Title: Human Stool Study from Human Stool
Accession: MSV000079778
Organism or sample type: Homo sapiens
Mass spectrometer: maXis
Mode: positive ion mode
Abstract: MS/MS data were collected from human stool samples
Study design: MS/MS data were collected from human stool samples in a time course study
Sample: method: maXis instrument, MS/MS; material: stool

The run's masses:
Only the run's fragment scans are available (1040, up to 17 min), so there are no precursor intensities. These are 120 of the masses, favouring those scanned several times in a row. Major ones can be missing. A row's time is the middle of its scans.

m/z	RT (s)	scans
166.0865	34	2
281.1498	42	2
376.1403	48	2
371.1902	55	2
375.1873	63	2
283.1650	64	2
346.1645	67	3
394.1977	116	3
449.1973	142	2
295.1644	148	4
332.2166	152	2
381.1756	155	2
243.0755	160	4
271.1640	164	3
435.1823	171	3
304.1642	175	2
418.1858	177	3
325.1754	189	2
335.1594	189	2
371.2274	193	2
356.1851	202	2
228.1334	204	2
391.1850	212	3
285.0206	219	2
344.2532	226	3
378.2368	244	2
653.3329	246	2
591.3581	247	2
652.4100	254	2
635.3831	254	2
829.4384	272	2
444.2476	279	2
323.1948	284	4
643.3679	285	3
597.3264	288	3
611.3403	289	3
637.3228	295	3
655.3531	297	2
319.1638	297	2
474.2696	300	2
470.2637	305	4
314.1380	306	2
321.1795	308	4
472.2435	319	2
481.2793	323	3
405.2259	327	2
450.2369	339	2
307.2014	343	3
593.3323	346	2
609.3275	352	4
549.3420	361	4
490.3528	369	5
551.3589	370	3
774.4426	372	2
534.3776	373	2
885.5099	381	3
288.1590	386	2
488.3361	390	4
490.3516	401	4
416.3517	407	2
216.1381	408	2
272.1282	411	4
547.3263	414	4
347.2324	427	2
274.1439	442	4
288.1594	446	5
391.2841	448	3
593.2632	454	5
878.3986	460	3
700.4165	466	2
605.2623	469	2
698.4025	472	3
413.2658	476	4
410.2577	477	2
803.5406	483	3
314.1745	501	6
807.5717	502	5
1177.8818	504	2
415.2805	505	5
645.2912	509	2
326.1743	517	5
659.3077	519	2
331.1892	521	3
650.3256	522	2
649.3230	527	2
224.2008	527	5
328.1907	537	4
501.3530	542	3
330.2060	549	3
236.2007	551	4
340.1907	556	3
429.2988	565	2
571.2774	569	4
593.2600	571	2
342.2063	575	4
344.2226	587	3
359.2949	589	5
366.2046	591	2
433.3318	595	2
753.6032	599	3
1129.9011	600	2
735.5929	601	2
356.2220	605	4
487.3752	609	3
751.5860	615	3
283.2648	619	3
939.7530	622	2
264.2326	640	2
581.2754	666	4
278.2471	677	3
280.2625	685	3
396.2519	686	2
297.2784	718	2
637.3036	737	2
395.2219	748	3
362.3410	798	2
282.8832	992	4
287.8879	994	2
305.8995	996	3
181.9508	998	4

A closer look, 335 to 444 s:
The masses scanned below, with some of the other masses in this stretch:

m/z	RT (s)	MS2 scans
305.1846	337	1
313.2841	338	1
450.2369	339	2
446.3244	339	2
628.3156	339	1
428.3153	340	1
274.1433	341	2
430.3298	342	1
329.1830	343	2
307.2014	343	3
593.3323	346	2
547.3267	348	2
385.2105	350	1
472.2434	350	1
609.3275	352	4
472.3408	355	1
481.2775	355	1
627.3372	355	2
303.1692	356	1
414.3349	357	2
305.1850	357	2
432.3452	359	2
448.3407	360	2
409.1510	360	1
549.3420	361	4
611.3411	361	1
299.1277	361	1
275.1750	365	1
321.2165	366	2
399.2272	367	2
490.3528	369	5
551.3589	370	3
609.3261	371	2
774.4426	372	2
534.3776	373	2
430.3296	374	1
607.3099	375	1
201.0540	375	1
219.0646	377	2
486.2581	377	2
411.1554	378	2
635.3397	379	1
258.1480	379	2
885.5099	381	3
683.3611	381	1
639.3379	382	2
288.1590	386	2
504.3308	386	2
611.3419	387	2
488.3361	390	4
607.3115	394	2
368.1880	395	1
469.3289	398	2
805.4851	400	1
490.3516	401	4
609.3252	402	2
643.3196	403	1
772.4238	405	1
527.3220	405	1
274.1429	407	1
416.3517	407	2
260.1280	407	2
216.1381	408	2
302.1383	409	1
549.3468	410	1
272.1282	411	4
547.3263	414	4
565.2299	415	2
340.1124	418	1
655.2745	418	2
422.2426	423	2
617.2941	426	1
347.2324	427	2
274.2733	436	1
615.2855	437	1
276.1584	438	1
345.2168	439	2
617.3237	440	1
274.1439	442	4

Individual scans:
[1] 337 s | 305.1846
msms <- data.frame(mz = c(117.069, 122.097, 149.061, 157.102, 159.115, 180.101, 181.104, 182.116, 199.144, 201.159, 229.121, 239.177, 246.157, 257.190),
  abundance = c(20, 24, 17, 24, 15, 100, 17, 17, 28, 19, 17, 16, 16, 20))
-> Candidate ion formulas, none certain: C17H25N2O3+, score 0.16. Low-mass fragments fit 122.097 C8H12N+.

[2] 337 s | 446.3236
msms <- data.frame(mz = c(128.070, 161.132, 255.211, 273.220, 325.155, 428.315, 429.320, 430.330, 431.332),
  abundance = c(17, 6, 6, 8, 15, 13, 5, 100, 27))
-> Composition C27H44NO4+; not identified further.

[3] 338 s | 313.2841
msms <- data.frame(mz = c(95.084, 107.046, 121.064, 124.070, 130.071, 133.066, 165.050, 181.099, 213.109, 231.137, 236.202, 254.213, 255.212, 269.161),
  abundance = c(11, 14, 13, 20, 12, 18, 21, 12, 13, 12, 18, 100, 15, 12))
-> Candidate ion formulas, none certain: C18H37N2O2+, score 0.13.

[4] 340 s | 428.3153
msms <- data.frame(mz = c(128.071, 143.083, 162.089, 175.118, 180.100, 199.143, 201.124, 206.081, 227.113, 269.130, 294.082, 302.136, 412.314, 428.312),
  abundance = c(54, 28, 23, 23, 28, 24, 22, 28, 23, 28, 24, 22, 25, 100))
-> Tentative composition C27H42NO3+. Another ion of the same compound would help confirm this. Some main peaks are unassigned, so the spectrum may be mixed.

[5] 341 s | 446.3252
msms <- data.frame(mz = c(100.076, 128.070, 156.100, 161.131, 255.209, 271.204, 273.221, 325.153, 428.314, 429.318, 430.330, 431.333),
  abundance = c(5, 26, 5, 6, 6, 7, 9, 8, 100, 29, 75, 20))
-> Composition C27H44NO4+; not identified further. Estimated probability 0.99. Class: Steroids and steroid derivatives.
Assigned peaks: 428.314: C27H42NO3+ (loss of H2O); 273.221: C19H29O+; 271.204: C19H27O+; 255.209: C19H27+; 161.131: C12H17+; 156.100: C8H14NO2+; 128.070: C6H10NO2+; 100.076: C5H10NO+

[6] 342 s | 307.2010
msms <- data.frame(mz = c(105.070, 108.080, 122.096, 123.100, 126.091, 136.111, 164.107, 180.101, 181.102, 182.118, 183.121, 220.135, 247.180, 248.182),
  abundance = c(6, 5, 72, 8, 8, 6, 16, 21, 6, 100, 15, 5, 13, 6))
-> Tentative composition C17H27N2O3+. Estimated probability 0.51.
Assigned peaks: 247.180: C15H23N2O+ (loss of C2H4O2); 182.118: C10H16NO2+; 180.101: C10H14NO2+; 164.107: C10H14NO+; 136.111: C9H14N+; 126.091: C7H12NO+; 122.096: C8H12N+; 108.080: C7H10N+; 105.070: C8H9+

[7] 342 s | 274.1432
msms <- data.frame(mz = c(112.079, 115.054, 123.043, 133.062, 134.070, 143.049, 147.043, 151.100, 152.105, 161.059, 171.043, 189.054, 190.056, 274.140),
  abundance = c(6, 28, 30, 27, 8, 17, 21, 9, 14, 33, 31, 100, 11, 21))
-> Composition C16H20NO3+; not identified further. Estimated probability 1.00.
Assigned peaks: 274.140: C16H20NO3+ precursor; 189.054: C11H9O3+ (loss of C5H11N); 171.043: C11H7O2+; 161.059: C10H9O2+; 147.043: C9H7O2+; 143.049: C10H7O+; 123.043: C7H7O2+; 115.054: C9H7+

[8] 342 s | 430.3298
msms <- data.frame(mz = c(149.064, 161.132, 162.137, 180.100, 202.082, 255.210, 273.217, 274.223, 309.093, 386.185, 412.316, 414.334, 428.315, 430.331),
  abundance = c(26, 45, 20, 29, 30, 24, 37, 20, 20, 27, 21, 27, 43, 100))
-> Tentative composition C27H44NO3+. Some main peaks are unassigned, so the spectrum may be mixed.

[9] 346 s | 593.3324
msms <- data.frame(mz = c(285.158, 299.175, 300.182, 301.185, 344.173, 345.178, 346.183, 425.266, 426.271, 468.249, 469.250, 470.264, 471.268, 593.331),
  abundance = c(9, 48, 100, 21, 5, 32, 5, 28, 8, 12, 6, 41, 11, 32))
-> C33H45N4O6+; most likely C33H44N4O6 as [M+H]+. No structure assigned. Estimated probability 0.95. Class: Tetrapyrroles and derivatives.
Possible structures for C33H44N4O6 [M+H]+ (probability): 49% Urobilinogen, CCC1=C(C)C(Cc2[nH]c(Cc3[nH]c(CC4NC(=O)C(C)=C4CC)c(C)c3CCC(=O)O)c(CCC(=O)O)c2C)NC1=O; 4% CCC=C(C)C(Cc1[nH]c(C=C2N=C(CC3NC(=O)C(C)=C3CC)C(C)=C2CCC(=O)O)c(CCC(=O)O)c1C)NC=O; 47% other
Assigned peaks: 593.331: C33H45N4O6+ precursor; 470.264: C26H36N3O5+; 468.249: C26H34N3O5+; 344.173: C22H22N3O+; 300.182: C18H24N2O2+•; 299.175: C18H23N2O2+; 285.158: C17H21N2O2+

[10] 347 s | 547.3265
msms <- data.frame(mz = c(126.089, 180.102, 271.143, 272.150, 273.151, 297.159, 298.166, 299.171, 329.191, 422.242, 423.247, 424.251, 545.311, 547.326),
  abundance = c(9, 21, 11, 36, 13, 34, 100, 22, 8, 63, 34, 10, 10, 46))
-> Tentative composition C32H43N4O4+. A better scan would help confirm this. Estimated probability 0.71.
Assigned peaks: 547.326: C32H43N4O4+ precursor; 422.242: C25H32N3O3+; 329.191: C24H25O+; 298.166: C18H22N2O2+•; 297.159: C18H21N2O2+; 272.150: C16H20N2O2+•; 271.143: C16H19N2O2+; 180.102: C10H14NO2+

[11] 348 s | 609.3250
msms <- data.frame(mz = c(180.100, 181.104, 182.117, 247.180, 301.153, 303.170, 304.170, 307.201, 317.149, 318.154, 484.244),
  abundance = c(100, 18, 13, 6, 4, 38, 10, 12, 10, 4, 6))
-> C33H45N4O7+; most likely C33H44N4O7 as [M+H]+. No structure assigned. Estimated probability 0.82. Class: Tetrapyrroles and derivatives.
Assigned peaks: 317.149: C17H21N2O4+; 307.201: C17H27N2O3+; 304.170: C21H22NO+; 303.170: C17H23N2O3+; 301.153: C17H21N2O3+; 247.180: C15H23N2O+; 182.117: C10H16NO2+

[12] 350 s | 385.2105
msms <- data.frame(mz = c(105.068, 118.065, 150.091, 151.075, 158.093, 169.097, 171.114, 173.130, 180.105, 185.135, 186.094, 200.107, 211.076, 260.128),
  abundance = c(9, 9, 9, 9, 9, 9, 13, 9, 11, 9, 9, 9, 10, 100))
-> Tentative composition C22H29N2O4+. A better scan would help confirm this. Estimated probability 0.78.
Assigned peaks: 260.128: C15H18NO3+; 211.076: C14H11O2+; 200.107: C13H14NO+; 169.097: C8H13N2O2+; 151.075: C9H11O2+; 150.091: C9H12NO+; 118.065: C8H8N+

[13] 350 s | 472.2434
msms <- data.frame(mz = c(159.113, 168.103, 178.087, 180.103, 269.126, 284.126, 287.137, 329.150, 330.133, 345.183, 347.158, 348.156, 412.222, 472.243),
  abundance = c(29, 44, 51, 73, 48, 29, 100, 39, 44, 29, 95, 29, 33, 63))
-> Tentative composition C25H34N3O6+. Estimated probability 0.53.
Assigned peaks: 472.243: C25H34N3O6+ precursor; 412.222: C23H30N3O4+ (loss of C2H4O2); 348.156: C17H22N3O5+; 347.158: C18H23N2O5+; 345.183: C24H25O2+; 330.133: C18H20NO5+; 329.150: C18H21N2O4+; 287.137: C16H19N2O3+; 284.126: C17H18NO3+; 269.126: C16H17N2O2+; 180.103: C10H14NO2+; 178.087: C10H12NO2+; 168.103: C9H14NO2+; 159.113: C7H15N2O2+

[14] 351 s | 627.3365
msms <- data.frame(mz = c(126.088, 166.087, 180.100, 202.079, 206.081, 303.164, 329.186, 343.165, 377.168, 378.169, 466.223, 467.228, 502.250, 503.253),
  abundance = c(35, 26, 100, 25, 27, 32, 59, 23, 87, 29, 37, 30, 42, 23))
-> C33H47N4O8+; most likely C33H46N4O8 as [M+H]+. No structure assigned. A better scan would help confirm this. Estimated probability 0.76.
Assigned peaks: 503.253: C30H35N2O5+; 502.250: C26H36N3O7+; 467.228: C25H31N4O5+; 466.223: C27H32NO6+; 343.165: C19H23N2O4+; 329.186: C19H25N2O3+; 303.164: C12H23N4O5+; 206.081: C11H12NO3+

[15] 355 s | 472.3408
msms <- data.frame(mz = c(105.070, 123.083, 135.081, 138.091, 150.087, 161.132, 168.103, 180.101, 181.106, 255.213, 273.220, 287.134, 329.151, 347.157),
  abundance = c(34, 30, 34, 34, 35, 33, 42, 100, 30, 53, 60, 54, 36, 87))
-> Tentative composition C29H46NO4+. A better scan would help confirm this. Some main peaks are unassigned, so the spectrum may be mixed.

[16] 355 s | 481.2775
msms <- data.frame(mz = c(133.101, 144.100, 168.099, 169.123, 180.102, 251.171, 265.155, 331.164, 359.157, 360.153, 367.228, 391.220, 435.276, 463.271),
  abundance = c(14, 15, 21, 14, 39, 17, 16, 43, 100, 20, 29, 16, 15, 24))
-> Low-mass fragments fit 169.123 C10H17O2+, 133.101 C10H13+.

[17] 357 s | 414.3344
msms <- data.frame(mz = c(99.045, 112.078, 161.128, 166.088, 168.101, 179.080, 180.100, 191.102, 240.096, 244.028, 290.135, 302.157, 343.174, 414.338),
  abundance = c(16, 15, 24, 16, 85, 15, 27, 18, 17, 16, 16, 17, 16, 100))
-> Tentative composition C27H44NO2+. A better scan would help confirm this. Some main peaks are unassigned, so the spectrum may be mixed.

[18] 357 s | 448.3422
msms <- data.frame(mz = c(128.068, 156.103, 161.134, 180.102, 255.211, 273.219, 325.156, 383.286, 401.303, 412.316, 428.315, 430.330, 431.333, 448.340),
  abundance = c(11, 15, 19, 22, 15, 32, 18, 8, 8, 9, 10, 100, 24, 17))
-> Composition C27H46NO4+; not identified further. Estimated probability 0.98. Class: Steroids and steroid derivatives.
Assigned peaks: 448.340: C27H46NO4+ precursor; 430.330: C27H44NO3+ (loss of H2O); 401.303: C26H41O3+ (loss of CH5NO); 273.219: C19H29O+; 255.211: C19H27+; 180.102: C10H14NO2+

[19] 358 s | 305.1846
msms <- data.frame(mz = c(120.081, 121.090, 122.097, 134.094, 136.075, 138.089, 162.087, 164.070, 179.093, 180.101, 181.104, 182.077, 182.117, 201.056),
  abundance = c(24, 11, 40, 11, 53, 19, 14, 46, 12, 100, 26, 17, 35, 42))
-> Tentative composition C17H25N2O3+. Possibly formed in the source. Estimated probability 0.62.
Assigned peaks: 182.117: C10H16NO2+; 180.101: C10H14NO2+; 179.093: C10H13NO2+•; 164.070: C9H10NO2+; 136.075: C8H10NO+; 122.097: C8H12N+; 120.081: C8H10N+

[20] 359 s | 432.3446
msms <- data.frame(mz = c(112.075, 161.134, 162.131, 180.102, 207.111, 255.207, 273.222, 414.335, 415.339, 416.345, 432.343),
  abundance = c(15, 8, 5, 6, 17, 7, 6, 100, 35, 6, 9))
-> Composition C27H46NO3+; not identified further. A better scan would help confirm this. Estimated probability 0.92.
Assigned peaks: 432.343: C27H46NO3+ precursor; 414.335: C27H44NO2+ (loss of H2O); 273.222: C19H29O+; 180.102: C10H14NO2+; 112.075: C6H10NO+

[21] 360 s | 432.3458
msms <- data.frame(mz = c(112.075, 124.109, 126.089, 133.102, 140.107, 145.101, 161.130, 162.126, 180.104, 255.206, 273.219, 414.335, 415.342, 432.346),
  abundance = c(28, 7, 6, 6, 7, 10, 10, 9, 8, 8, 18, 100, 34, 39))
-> C27H46NO3+; most likely C27H45NO3 as [M+H]+. No structure assigned. Estimated probability 0.90. Class: Steroids and steroid derivatives.
Possible structures for C27H45NO3 [M+H]+ (probability): 35% CC1CNC2C(C)C3C(CC4C5CCC6CC(O)CCC6(C)C5CCC43C)OC2(O)C1; 6% CC1CNC2(CC1O)OC1CC3C4CCC5CC(O)CCC5(C)C4CCC3(C)C1C2C; 3% Peimine, CC1CCC2N(C1)CC1C3CC4C(CC(O)C5CC(O)CCC54C)C3CCC1C2(C)O; 56% other
Assigned peaks: 432.346: C27H46NO3+ precursor; 414.335: C27H44NO2+ (loss of H2O); 273.219: C19H29O+; 162.126: C11H16N+; 145.101: C11H13+; 140.107: C8H14NO+; 133.102: C10H13+; 112.075: C6H10NO+

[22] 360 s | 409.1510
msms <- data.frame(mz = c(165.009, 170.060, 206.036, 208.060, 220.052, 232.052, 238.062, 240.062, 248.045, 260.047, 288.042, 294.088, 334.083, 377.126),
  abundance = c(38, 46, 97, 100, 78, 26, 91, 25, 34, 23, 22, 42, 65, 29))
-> amlodipine, CCOC(=O)C1=C(COCCN)NC(C)=C(C(=O)OC)C1c1ccccc1Cl; C20H25ClN2O5, [M+H]+. No standard was run. Estimated probability 0.97.
Possible structures for C20H25ClN2O5 [M+H]+ (probability): 97% amlodipine, CCOC(=O)C1=C(COCCN)NC(C)=C(C(=O)OC)C1c1ccccc1Cl; 3% other
Assigned peaks: 377.126: C19H22ClN2O4+ (loss of CH4O); 334.083: C17H17ClNO4+ from *C1=C(C(=O)OCC)C(c2ccccc2Cl)C(C(=O)OC)=C(C)N1; 294.088: C15H17ClNO3+; 260.047: C14H11ClNO2+; 248.045: C13H11ClNO2+; 240.062: C8H15ClNO5+; 238.062: C12H13ClNO2+; 232.052: C13H11ClNO+; 220.052: C12H11ClNO+; 208.060: C10H10NO4+; 206.036: C11H9ClNO+; 170.060: C11H8NO+; 165.009: C9H6ClO+

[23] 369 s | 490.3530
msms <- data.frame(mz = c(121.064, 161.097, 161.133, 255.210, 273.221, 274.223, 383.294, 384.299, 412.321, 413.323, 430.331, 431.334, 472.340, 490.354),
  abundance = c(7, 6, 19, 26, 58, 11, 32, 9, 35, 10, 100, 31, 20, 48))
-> C29H48NO5+; most likely C29H47NO5 as [M+H]+. No structure assigned. Estimated probability 0.94. Class: Steroids and steroid derivatives.
Possible structures for C29H47NO5 [M+H]+ (probability): 15% CC(=O)OC1CC(CO)CNC12OC1CC3C4CCC5CC(O)CCC5(C)C4CCC3(C)C1C2C (in silico); 3% CC(=O)OC1CCC2(C)C(CCC3C2CCC2(C)C3CC3OC4(NCC(CO)CC4O)C(C)C32)C1 (in silico); 82% other
Assigned peaks: 490.354: C29H48NO5+ precursor; 472.340: C29H46NO4+ (loss of H2O); 430.331: C27H44NO3+ (loss of C2H4O2); 412.321: C27H42NO2+ (loss of C2H6O3); 383.294: C26H39O2+; 273.221: C19H29O+; 255.210: C19H27+; 161.133: C12H17+; 161.097: C11H13O+; 121.064: C8H9O+

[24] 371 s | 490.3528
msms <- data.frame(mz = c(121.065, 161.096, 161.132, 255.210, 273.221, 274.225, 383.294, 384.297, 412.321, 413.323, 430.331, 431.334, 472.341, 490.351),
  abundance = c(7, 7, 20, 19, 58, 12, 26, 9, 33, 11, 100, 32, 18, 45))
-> C29H48NO5+; most likely C29H47NO5 as [M+H]+. No structure assigned. Estimated probability 0.94. Class: Steroids and steroid derivatives.
Possible structures for C29H47NO5 [M+H]+ (probability): 15% CC(=O)OC1CC(CO)CNC12OC1CC3C4CCC5CC(O)CCC5(C)C4CCC3(C)C1C2C (in silico); 3% CC(=O)OC1CCC2(C)C(CCC3C2CCC2(C)C3CC3OC4(NCC(CO)CC4O)C(C)C32)C1 (in silico); 82% other
Assigned peaks: 490.351: C29H48NO5+ precursor; 472.341: C29H46NO4+ (loss of H2O); 430.331: C27H44NO3+ (loss of C2H4O2); 412.321: C27H42NO2+ (loss of C2H6O3); 383.294: C26H39O2+; 273.221: C19H29O+; 255.210: C19H27+; 161.132: C12H17+; 161.096: C11H13O+; 121.065: C8H9O+

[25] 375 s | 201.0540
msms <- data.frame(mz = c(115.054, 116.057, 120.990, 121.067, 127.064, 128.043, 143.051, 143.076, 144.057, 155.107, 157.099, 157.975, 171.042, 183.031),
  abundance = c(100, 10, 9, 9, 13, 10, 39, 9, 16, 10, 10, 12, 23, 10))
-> Tentative composition C12H9O3+. Estimated probability 0.85.
Possible structures (probability): 26% Piperic Acid, O=C(O)C=CC=Cc1ccc2c(c1)OCO2 as [M+H-H2O]+; 3% 2-(oxiran-2-yl)naphthalene-1,4-dione, O=C1C=C(C2CO2)C(=O)c2ccccc21 as [M+H]+; 71% other
Assigned peaks: 115.054: C9H7+ (loss of C3H2O3)

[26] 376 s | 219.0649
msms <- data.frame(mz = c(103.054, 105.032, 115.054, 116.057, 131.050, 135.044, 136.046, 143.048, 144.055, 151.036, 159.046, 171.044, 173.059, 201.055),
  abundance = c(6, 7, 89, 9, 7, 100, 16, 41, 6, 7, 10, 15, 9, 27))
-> Tentatively Piperic Acid, O=C(O)C=CC=Cc1ccc2c(c1)OCO2 (C12H10O4, [M+H]+). Estimated probability 0.51. Class: Benzodioxoles.
Possible structures for C12H10O4 [M+H]+ (probability): 51% Piperic Acid, O=C(O)C=CC=Cc1ccc2c(c1)OCO2; 6% 4-(1,3-benzodioxol-5-ylmethylidene)oxolan-2-one, O=C1CC(=Cc2ccc3c(c2)OCO3)CO1; 6% O=C(O)C=C1CCc2cc3c(cc21)OCO3; 37% other
Assigned peaks: 201.055: C12H9O3+ (loss of H2O); 173.059: C11H9O2+ (loss of CH2O2); 171.044: C11H7O2+ (loss of CH4O2); 143.048: C10H7O+ (loss of C2H4O3); 135.044: C8H7O2+ (loss of C4H4O2); 115.054: C9H7+; 103.054: C8H7+

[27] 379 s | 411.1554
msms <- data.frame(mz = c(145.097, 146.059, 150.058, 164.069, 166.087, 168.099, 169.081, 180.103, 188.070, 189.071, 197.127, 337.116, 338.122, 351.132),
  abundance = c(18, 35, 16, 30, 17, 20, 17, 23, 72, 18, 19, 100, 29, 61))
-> Composition C22H23N2O6+; not identified further. A better scan would help confirm this. Estimated probability 0.93.
Assigned peaks: 351.132: C20H19N2O4+ (loss of C2H4O2); 337.116: C19H17N2O4+ (loss of C3H6O2); 197.127: C10H17N2O2+; 188.070: C11H10NO2+; 180.103: C10H14NO2+; 169.081: C4H13N2O5+; 166.087: C9H12NO2+; 164.069: C9H10NO2+; 146.059: C9H8NO+; 145.097: C6H13N2O2+

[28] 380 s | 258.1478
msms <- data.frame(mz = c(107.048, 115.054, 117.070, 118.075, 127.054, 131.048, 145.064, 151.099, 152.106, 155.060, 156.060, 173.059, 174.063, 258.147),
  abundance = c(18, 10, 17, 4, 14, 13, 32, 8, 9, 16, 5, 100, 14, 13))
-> Composition C16H20NO2+; not identified further. Estimated probability 1.00.
Assigned peaks: 258.147: C16H20NO2+ precursor; 173.059: C11H9O2+ (loss of C5H11N); 152.106: C9H14NO+; 145.064: C10H9O+; 131.048: C9H7O+; 127.054: C10H7+; 117.070: C9H9+; 115.054: C9H7+; 107.048: C7H7O+

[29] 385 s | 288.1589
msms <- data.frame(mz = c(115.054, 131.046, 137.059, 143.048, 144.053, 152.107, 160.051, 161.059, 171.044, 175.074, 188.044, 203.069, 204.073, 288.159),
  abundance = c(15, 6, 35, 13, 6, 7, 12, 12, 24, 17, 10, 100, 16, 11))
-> Composition C17H22NO3+; not identified further. Estimated probability 1.00.
Assigned peaks: 288.159: C17H22NO3+ precursor; 203.069: C12H11O3+ (loss of C5H11N); 175.074: C11H11O2+; 171.044: C11H7O2+; 161.059: C10H9O2+; 160.051: C10H8O2+•; 152.107: C9H14NO+; 143.048: C10H7O+; 137.059: C8H9O2+; 115.054: C9H7+

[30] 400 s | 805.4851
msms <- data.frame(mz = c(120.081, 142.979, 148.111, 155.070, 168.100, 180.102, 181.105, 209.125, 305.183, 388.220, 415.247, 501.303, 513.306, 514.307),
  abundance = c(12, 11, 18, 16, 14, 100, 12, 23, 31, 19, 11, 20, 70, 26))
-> Low-mass fragments fit 120.081 C8H10N+.

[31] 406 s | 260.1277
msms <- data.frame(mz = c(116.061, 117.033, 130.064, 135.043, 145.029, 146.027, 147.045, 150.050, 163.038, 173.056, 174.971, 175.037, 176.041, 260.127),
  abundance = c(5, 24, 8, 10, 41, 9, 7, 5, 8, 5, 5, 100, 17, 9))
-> Composition C15H18NO3+; not identified further. Estimated probability 1.00. Class: Benzodioxoles.
Assigned peaks: 260.127: C15H18NO3+ precursor; 175.037: C10H7O3+ (loss of C5H11N); 163.038: C9H7O3+ (loss of C6H11N); 145.029: C9H5O2+; 135.043: C8H7O2+; 130.064: C9H8N+; 117.033: C8H5O+

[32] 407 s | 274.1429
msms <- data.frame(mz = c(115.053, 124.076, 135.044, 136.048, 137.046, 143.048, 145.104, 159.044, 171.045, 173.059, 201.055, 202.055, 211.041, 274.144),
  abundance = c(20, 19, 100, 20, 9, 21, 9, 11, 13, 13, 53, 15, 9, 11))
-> Tentatively Piperlonguminine, CC(C)CNC(=O)C=CC=Cc1ccc2c(c1)OCO2 (C16H19NO3, [M+H]+). Estimated probability 0.56. Class: Benzodioxoles.
Possible structures for C16H19NO3 [M+H]+ (probability): 56% Piperlonguminine, CC(C)CNC(=O)C=CC=Cc1ccc2c(c1)OCO2; 5% 5-(1,3-benzodioxol-5-yl)-N-butylpenta-2,4-dienamide, CCCCNC(=O)C=CC=Cc1ccc2c(c1)OCO2; 4% 5-(1,3-benzodioxol-5-yl)-N,N-diethylpenta-2,4-dienamide, CCN(CC)C(=O)C=CC=Cc1ccc2c(c1)OCO2; 35% other
Assigned peaks: 274.144: C16H20NO3+ precursor; 201.055: C12H9O3+ (loss of C4H11N); 173.059: C11H9O2+; 171.045: C11H7O2+; 159.044: C10H7O2+; 143.048: C10H7O+; 135.044: C8H7O2+; 124.076: C7H10NO+; 115.053: C9H7+

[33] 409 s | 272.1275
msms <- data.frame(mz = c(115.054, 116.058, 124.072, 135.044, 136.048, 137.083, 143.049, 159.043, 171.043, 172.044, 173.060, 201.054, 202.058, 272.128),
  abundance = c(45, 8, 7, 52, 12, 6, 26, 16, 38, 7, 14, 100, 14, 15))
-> [M+H]+, C16H17NO3, N1(C(=O)C=CC=Cc2ccc3c(c2)OCO3)CCCC1, Piperyline [level 2].
Assigned peaks: 272.128: C16H18NO3+ precursor; 201.054: C12H9O3+ from *C(=O)C=CC=Cc1ccc2c(c1)OCO2; 173.060: C11H9O2+ from *C=CC=Cc1ccc2c(c1)OCO2; 171.043: C11H7O2+; 159.043: C10H7O2+; 143.049: C10H7O+; 135.044: C8H7O2+; 115.054: C9H7+

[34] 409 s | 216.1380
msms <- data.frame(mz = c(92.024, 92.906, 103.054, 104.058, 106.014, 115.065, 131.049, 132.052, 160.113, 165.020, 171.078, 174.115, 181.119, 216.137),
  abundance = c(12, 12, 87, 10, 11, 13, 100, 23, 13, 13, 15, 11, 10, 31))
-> Composition C14H18NO+; not identified further. Estimated probability 0.97.
Assigned peaks: 216.137: C14H18NO+ precursor; 131.049: C9H7O+ (loss of C5H11N); 103.054: C8H7+; 92.024: C6H4O+•

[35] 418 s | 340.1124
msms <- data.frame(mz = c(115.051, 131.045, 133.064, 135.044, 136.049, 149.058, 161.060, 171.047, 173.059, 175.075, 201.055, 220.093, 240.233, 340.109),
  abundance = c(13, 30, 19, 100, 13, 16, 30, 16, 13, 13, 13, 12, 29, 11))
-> Candidate ion formulas, none certain: C15H19FN3O3S+, score 0.63. If right, neutral C15H18FN3O3S, [M+H]+. Assuming C15H19FN3O3S+: assigned ions: 201.055 C12H9O3+, 175.075 C11H11O2+, 173.059 C11H9O2+, 133.064 C9H9O+, 131.045 C4H7N2O3+.

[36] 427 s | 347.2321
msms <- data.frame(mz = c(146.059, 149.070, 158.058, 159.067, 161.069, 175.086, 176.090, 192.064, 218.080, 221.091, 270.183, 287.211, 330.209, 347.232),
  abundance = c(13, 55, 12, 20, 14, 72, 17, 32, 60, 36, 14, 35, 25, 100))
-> C20H31N2O3+; most likely C20H30N2O3 as [M+H]+. No structure assigned. Estimated probability 0.87.
Assigned peaks: 347.232: C20H31N2O3+ precursor; 287.211: C18H27N2O+ (loss of C2H4O2); 270.183: C18H24NO+ (loss of C2H7NO2); 221.091: C11H13N2O3+; 218.080: C12H12NO3+; 192.064: C10H10NO3+; 175.086: C10H11N2O+; 159.067: C10H9NO+•; 149.070: C8H9N2O+; 146.059: C9H8NO+

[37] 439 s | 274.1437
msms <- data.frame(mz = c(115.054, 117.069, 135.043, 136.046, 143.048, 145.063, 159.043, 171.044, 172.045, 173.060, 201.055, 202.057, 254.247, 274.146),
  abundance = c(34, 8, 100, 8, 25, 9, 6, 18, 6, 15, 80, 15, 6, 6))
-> Tentative: Piperlonguminine (C16H19NO3, [M+H]+), CC(C)CNC(=O)C=CC=Cc1ccc2c(c1)OCO2, or a close isomer.
Assigned peaks: 274.146: C16H20NO3+ precursor; 201.055: C12H9O3+ (loss of C4H11N); 173.060: C11H9O2+; 171.044: C11H7O2+; 159.043: C10H7O2+; 143.048: C10H7O+; 135.043: C8H7O2+; 117.069: C9H9+; 115.054: C9H7+

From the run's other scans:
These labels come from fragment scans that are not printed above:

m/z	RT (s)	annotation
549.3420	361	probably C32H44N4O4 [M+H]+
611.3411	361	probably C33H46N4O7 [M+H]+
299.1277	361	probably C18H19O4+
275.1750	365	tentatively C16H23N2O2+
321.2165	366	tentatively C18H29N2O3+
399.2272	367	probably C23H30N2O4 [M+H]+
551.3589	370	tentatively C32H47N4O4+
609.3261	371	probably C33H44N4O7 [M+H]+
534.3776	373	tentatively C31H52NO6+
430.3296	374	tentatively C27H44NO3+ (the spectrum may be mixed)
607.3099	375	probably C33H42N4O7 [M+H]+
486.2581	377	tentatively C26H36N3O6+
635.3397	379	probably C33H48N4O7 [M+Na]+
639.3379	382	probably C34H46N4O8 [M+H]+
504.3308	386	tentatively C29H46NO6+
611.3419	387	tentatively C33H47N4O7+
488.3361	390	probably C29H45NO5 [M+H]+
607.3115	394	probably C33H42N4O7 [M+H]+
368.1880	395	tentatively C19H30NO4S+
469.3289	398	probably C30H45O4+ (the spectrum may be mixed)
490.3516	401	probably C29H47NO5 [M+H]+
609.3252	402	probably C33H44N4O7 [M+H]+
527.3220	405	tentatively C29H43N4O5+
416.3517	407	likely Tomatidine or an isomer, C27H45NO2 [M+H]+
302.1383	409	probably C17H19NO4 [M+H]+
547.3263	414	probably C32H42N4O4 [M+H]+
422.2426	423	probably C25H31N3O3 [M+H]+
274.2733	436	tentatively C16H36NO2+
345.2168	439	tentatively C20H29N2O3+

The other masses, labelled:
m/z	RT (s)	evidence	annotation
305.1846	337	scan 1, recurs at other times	unassigned (perhaps background, or a peak's tail)
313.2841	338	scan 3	unassigned
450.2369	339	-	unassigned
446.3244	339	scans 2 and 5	probably C27H44NO4+
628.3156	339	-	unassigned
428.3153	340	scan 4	tentatively C27H42NO3+ (the spectrum may be mixed)
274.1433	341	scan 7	C16H20NO3+
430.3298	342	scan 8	tentatively C27H44NO3+ (the spectrum may be mixed)
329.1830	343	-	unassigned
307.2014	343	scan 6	tentatively C17H27N2O3+
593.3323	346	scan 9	probably C33H44N4O6 [M+H]+
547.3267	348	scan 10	tentatively C32H43N4O4+
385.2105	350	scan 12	tentatively C22H29N2O4+
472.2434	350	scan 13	tentatively C25H34N3O6+
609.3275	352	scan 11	probably C33H44N4O7 [M+H]+
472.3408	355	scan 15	tentatively C29H46NO4+ (the spectrum may be mixed)
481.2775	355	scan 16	unassigned
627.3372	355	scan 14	probably C33H46N4O8 [M+H]+
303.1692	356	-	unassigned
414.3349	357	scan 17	tentatively C27H44NO2+ (the spectrum may be mixed)
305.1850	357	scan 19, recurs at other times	tentatively C17H25N2O3+ (perhaps background, or a peak's tail)
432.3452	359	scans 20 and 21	probably C27H45NO3 [M+H]+
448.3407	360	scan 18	C27H46NO4+
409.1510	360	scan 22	amlodipine, C20H25ClN2O5 [M+H]+
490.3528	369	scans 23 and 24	probably C29H47NO5 [M+H]+
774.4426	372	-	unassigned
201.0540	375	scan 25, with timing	probably [M+H-H2O]+ of the molecule that gives 219.0646 (tentatively Piperic Acid)
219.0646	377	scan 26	tentatively Piperic Acid, C12H10O4 [M+H]+
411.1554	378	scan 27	probably C22H23N2O6+
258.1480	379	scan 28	C16H20NO2+
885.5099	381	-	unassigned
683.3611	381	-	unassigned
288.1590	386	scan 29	C17H22NO3+
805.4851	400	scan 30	unassigned
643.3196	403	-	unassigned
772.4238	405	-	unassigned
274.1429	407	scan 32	tentatively Piperlonguminine, C16H19NO3 [M+H]+
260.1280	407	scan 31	C15H18NO3+
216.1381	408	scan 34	C14H18NO+
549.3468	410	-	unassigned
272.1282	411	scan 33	putatively Piperyline, C16H17NO3 [M+H]+
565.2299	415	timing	probably [2M+Na]+ of the molecule that gives 272.1282 (putatively Piperyline)
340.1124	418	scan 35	unassigned
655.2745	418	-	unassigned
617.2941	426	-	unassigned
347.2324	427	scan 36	probably C20H30N2O3 [M+H]+
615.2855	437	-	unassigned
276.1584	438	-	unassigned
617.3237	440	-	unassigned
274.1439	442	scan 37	tentatively Piperlonguminine or an isomer, C16H19NO3 [M+H]+

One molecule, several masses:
- At 377 s, 2 masses probably come from one molecule, tentatively Piperic Acid (C12H10O4): 219.0646 [M+H]+ and 201.0540 [M+H-H2O]+.
- At 411 s, 2 masses probably come from one molecule, putatively Piperyline (C16H17NO3): 272.1282 [M+H]+ and 565.2299 [2M+Na]+.